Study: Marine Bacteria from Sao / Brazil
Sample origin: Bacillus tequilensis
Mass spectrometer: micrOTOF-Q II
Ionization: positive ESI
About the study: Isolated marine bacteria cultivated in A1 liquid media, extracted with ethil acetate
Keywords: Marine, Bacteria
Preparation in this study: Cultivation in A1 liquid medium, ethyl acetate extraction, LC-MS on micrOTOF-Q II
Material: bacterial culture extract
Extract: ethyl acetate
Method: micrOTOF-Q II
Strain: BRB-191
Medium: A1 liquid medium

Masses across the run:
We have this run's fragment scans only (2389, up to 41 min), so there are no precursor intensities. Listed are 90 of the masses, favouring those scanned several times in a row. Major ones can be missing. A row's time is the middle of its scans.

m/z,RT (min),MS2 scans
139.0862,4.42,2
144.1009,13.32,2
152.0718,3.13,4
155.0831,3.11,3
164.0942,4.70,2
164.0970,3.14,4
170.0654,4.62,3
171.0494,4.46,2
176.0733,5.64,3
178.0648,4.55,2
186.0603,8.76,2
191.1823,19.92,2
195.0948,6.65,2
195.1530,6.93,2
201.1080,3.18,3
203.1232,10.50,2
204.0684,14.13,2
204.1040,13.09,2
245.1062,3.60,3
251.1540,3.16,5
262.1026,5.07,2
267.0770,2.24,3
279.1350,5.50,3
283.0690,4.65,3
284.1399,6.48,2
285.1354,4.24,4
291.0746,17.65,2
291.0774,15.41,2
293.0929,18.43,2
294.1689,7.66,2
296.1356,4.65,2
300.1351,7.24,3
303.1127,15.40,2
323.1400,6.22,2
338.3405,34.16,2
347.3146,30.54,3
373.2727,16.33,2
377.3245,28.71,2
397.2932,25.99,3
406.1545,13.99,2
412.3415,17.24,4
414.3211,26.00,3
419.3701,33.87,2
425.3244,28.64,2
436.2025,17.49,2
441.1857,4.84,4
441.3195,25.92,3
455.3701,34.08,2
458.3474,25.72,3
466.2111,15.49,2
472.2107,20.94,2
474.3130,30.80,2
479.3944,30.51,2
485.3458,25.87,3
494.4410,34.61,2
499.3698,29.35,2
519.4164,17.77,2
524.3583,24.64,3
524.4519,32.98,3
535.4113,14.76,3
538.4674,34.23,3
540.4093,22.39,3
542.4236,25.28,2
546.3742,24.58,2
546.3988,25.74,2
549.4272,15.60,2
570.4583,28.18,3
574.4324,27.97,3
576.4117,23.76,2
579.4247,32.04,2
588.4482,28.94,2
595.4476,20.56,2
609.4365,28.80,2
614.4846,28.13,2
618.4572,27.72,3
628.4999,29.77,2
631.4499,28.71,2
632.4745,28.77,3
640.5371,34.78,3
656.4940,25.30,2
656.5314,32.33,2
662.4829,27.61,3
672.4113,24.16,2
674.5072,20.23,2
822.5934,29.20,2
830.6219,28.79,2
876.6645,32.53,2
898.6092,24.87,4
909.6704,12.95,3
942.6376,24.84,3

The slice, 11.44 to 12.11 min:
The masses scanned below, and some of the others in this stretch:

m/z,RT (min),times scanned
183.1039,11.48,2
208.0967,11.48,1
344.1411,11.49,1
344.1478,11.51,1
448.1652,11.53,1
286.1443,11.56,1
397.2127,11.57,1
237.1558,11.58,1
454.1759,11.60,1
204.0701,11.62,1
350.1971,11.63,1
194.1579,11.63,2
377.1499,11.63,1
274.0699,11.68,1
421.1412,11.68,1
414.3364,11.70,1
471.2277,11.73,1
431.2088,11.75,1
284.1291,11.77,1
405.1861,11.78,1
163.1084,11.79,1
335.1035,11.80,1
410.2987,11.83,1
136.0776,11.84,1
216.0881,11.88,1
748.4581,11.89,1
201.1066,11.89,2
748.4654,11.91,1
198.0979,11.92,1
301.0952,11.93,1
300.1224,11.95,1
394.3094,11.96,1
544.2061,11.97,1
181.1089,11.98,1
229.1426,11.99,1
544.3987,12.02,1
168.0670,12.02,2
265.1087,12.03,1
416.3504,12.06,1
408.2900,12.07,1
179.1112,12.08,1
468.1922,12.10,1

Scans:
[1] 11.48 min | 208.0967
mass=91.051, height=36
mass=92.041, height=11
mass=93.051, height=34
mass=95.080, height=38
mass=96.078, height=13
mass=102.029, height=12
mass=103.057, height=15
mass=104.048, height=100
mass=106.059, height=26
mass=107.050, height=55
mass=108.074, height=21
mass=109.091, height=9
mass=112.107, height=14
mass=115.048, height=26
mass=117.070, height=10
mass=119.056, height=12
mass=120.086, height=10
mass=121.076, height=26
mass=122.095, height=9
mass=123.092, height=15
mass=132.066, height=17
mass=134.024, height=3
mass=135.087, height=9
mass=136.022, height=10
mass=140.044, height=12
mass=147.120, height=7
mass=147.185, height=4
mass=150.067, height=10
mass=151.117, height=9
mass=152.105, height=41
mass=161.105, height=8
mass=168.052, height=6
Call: Ion C11H14NO3+, likely [M+H]+ of C11H13NO3; structure open. Much of the strong signal is not assigned to this ion.

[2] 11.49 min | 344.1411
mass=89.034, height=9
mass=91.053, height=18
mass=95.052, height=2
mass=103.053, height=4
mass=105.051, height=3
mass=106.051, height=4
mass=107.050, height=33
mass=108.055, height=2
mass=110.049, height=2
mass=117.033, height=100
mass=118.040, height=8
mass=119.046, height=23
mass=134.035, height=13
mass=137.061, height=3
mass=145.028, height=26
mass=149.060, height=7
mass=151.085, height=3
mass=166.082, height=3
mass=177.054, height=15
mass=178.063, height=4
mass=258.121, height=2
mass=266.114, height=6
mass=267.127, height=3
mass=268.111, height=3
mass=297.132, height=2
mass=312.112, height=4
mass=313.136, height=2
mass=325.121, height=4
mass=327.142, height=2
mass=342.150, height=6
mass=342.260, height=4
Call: Candidate ion formulas, none certain: C18H22N3O2S+ 0.12. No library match.

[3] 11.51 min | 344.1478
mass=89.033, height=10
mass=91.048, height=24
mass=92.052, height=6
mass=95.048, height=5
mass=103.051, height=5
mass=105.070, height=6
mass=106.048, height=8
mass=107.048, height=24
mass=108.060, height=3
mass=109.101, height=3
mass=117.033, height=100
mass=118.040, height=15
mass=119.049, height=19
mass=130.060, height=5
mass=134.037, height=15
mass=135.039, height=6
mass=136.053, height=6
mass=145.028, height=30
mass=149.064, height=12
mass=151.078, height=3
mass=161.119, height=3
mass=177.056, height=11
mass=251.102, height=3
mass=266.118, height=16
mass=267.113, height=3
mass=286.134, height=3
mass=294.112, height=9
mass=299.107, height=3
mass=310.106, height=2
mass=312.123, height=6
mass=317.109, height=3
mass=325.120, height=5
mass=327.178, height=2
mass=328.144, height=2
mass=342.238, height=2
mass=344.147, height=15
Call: [M+H]+ of C19H21NO5; best candidate, uncertain: n-feruloyl-3-methoxytyramine, COc1cc(C=CC(=O)NCCc2ccc(O)c(OC)c2)ccc1O.
Candidates for C19H21NO5 [M+H]+, with the chance of each:
- 0.60 n-feruloyl-3-methoxytyramine, COc1cc(C=CC(=O)NCCc2ccc(O)c(OC)c2)ccc1O
- 0.40 other
Annotated peaks:
- 95.048 C6H7O+
- 105.070 C8H9+
- 106.048 C3H8NO3+
- 107.048 C7H7O+
- 117.033 C8H5O+
- 119.049 C8H7O+
- 145.028 C9H5O2+ (C10H17NO3 lost)
- 266.118 C17H16NO2+ (C2H6O3 lost)
- 294.112 C18H16NO3+
- 312.123 C18H18NO4+ (CH4O lost)
- 344.147 C19H22NO5+ (precursor)

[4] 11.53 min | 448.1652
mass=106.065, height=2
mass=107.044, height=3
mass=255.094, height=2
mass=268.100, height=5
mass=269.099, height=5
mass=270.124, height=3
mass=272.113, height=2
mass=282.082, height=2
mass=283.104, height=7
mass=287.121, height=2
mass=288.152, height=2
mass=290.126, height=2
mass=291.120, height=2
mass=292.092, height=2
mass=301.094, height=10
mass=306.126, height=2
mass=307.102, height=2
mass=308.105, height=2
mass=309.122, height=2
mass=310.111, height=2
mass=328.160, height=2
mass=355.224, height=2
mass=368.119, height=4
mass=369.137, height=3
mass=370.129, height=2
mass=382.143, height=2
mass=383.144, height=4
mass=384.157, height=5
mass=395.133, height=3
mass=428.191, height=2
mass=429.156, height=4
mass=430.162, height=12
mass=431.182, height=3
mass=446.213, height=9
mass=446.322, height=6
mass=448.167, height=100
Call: Neutral losses: C6H12O6 to 268.100. By mass alone: 106.065 C7H8N+. No confident formula. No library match.

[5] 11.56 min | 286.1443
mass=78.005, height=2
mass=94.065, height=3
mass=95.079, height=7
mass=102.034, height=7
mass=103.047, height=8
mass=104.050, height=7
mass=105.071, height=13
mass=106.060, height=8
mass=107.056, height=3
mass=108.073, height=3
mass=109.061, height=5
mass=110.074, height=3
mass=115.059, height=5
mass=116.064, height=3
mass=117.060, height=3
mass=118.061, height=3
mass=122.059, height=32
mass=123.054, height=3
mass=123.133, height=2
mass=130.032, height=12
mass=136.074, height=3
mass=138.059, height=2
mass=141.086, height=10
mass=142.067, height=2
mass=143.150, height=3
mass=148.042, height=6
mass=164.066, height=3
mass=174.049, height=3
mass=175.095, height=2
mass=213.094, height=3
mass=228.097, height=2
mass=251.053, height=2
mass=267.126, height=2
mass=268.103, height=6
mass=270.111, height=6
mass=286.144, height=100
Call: By mass alone: 102.034 C7H4N+, 94.065 C6H8N+. No confident formula. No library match.

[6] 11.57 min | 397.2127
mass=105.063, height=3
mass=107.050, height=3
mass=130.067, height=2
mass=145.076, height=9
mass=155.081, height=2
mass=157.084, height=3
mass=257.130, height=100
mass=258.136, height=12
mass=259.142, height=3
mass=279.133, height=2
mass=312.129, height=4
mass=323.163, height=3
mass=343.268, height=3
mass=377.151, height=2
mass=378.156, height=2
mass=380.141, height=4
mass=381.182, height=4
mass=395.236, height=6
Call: Tentative composition C23H29N2O4+.
Annotated peaks:
- 145.076 C9H9N2+
- 381.182 C22H25N2O4+ (CH4 lost)

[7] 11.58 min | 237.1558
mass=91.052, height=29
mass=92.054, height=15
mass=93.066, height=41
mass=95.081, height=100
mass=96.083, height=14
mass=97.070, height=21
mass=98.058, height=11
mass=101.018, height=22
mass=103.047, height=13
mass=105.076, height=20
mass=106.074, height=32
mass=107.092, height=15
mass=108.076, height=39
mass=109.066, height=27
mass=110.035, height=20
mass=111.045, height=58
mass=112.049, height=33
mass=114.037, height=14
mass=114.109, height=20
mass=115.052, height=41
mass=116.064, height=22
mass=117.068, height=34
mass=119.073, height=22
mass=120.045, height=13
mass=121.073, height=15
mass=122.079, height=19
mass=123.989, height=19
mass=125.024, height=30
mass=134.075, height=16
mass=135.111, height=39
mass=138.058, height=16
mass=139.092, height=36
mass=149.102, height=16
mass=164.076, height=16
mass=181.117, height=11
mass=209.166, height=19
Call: By mass alone: 135.111 C5H15N2O2+, 122.079 C4H12NO3+. No confident formula. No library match.

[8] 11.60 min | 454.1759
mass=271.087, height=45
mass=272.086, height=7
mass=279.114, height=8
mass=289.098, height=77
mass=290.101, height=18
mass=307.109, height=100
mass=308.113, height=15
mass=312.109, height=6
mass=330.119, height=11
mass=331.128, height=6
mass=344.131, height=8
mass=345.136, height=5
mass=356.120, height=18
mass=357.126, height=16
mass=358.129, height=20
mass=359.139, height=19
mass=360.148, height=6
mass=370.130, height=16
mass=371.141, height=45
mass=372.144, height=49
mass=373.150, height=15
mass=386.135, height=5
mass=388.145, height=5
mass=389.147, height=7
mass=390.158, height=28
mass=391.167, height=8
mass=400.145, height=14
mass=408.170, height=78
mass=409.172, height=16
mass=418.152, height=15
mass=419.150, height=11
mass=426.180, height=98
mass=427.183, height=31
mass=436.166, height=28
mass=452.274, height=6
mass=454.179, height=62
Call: Tentative composition C27H24N3O4+.
Annotated peaks:
- 271.087 C18H11N2O+ (C9H13NO3 lost)
- 330.119 C20H16N3O2+ (C7H8O2 lost)
- 331.128 C22H19O3+ (C5H5N3O lost)
- 345.136 C25H17N2+ (C2H7NO4 lost)
- 356.120 C25H14N3+
- 359.139 C22H19N2O3+ (C5H5NO lost)
- 360.148 C25H18N3+ (C2H6O4 lost)
- 370.130 C26H16N3+
- 386.135 C24H20NO4+ (C3H4N2 lost)
- 388.145 C26H18N3O+
- 389.147 C23H21N2O4+ (C4H3N lost)
- 390.158 C26H20N3O+ (CH2O2 + H2O lost)
- 400.145 C27H18N3O+ (3 H2O lost)
- 408.170 C26H22N3O2+ (CH2O2 lost)
- 418.152 C27H20N3O2+ (2 H2O lost)
- 426.180 C26H24N3O3+ (CO lost)
- 436.166 C27H22N3O3+ (H2O lost)

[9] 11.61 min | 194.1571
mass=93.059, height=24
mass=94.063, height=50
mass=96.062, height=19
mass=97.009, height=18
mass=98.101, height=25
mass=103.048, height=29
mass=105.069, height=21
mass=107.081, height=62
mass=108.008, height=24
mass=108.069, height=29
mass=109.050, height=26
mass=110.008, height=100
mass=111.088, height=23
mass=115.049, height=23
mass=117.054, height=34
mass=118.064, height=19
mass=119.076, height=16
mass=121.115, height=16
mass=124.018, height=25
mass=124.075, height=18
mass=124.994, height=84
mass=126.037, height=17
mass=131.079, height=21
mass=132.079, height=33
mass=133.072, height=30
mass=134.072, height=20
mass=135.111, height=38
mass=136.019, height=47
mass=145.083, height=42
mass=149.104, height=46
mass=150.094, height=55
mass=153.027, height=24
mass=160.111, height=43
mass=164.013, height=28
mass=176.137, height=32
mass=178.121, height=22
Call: No confident formula. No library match.

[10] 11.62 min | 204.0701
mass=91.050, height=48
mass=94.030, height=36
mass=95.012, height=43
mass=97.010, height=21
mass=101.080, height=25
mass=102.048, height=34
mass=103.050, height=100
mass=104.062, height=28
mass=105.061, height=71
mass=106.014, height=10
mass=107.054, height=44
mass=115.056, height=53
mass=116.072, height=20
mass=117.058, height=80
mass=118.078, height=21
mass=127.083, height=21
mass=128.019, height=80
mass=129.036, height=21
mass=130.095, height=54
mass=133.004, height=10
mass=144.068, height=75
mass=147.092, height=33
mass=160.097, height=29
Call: By mass alone: 116.072 C5H10NO2+. No confident formula. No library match.

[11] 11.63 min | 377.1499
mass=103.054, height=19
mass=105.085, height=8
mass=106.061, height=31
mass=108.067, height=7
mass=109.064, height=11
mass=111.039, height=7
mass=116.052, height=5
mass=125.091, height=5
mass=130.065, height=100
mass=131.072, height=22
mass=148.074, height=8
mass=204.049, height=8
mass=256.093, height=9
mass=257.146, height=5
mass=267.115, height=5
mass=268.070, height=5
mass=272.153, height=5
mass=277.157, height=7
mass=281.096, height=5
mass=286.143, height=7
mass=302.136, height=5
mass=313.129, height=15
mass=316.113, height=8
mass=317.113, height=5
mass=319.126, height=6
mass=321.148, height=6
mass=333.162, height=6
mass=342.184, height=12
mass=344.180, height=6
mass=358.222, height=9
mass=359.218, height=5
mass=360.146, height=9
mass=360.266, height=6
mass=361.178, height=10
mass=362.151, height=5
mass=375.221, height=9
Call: Candidate ion formulas, none certain: C22H21N2O4+ 0.33. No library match.

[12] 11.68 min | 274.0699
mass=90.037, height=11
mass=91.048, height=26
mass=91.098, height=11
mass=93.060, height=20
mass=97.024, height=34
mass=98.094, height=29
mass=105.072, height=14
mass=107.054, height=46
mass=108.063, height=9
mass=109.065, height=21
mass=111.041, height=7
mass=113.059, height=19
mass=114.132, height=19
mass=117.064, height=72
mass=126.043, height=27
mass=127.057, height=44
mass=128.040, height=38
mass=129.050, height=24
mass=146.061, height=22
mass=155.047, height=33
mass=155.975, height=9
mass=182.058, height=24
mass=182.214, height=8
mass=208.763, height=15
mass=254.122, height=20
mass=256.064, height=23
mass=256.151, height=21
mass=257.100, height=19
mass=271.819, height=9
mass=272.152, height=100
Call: By mass alone: 117.064 C4H9N2O2+, 108.063 C3H10NO3+. No confident formula. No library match.

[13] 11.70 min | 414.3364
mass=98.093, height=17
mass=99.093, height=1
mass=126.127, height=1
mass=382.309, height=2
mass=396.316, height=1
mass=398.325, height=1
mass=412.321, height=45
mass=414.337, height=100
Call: The ion is C27H44NO2+.

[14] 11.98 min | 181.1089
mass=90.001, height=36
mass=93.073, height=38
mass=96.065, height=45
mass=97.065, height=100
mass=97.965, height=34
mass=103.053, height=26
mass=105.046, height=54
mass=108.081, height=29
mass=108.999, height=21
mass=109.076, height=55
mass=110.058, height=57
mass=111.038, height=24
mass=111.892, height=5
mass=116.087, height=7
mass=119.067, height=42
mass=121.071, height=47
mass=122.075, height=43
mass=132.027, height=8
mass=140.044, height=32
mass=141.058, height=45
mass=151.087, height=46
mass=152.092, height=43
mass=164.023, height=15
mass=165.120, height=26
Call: By mass alone: 109.076 C6H9N2+, 108.081 C7H10N+. No confident formula. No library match.

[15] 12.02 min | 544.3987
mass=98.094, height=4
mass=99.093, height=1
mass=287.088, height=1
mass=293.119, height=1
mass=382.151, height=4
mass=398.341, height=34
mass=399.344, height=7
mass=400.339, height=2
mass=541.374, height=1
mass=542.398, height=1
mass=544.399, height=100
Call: Tentative composition C33H54NO5+.
Candidates for C33H53NO5 [M+H]+, with the chance of each:
- 0.11 CC1CCC2C(C)C3CCC4C(CC5C4CC(O)C4CC(OC(=O)CCCCC(=O)O)CCC45C)C3CN2C1 (in silico)
- 0.03 CC1CCC2C(C)C3C(CC4C5CC=C6CC(OC7OC(C)C(O)C(O)C7O)CCC6(C)C5CCC43C)N2C1 (in silico)
- 0.86 other
Annotated peaks:
- 398.341 C27H44NO+ (C6H10O4 lost)
- 400.339 C23H46NO4+ (C10H8O lost)
- 544.399 C33H54NO5+ (precursor)

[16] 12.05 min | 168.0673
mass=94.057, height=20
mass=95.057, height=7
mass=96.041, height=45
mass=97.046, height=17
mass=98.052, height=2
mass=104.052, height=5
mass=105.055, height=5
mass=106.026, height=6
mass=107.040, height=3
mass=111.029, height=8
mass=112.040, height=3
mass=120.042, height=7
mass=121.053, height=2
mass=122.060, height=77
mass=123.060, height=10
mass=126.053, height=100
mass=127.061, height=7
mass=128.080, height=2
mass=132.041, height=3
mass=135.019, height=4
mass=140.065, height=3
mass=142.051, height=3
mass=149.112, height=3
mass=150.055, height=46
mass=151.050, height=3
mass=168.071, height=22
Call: Tentative composition C8H10NO3+.
Annotated peaks:
- 122.060 C7H8NO+ (CH2O2 lost)
- 126.053 C6H8NO2+ (C2H2O lost)
- 150.055 C8H8NO2+ (H2O lost)

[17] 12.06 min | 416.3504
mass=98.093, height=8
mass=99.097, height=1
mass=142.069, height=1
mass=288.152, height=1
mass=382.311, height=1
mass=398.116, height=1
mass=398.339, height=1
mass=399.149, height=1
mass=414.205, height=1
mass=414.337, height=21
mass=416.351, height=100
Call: The ion is C27H46NO2+.

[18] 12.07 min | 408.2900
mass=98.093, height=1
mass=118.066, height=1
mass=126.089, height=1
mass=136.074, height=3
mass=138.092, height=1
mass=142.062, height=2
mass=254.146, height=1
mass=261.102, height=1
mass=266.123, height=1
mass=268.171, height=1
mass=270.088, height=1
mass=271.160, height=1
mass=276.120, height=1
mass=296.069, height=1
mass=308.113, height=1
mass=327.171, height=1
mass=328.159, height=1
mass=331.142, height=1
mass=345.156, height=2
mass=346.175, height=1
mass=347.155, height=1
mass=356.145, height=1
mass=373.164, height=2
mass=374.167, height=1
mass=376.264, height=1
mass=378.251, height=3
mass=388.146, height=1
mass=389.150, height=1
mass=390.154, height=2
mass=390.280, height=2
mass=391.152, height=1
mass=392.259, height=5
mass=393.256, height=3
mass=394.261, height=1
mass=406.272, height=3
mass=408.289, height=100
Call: Neutral losses: H2O to 390.280, CH4O to 376.264. By mass alone: 138.092 C8H12NO+. No confident formula. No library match.

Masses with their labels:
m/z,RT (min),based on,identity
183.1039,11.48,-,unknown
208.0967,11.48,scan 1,probably C11H13NO3 [M+H]+ (the spectrum may be mixed)
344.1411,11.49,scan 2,unknown
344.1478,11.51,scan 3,"tentatively n-feruloyl-3-methoxytyramine, C19H21NO5 [M+H]+"
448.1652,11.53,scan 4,unknown
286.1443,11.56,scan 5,unknown
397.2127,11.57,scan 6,tentatively C23H29N2O4+
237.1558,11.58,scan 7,unknown
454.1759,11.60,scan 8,tentatively C27H24N3O4+
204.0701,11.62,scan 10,unknown
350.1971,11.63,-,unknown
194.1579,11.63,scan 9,unknown
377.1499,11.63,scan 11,unknown
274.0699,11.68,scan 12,unknown
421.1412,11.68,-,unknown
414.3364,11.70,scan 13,probably C27H44NO2+
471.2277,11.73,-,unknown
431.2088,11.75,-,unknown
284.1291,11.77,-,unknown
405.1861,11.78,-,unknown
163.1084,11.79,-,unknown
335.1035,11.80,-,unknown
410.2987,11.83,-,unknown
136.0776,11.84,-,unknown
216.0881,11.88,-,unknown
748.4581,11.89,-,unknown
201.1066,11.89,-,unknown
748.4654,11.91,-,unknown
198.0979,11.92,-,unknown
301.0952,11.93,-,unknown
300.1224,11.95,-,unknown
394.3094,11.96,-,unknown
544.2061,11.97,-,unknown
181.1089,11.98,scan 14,unknown
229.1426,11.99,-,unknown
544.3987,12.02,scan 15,tentatively C33H54NO5+
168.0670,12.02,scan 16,tentatively C8H10NO3+
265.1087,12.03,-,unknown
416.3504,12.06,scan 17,probably C27H46NO2+
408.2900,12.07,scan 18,unknown
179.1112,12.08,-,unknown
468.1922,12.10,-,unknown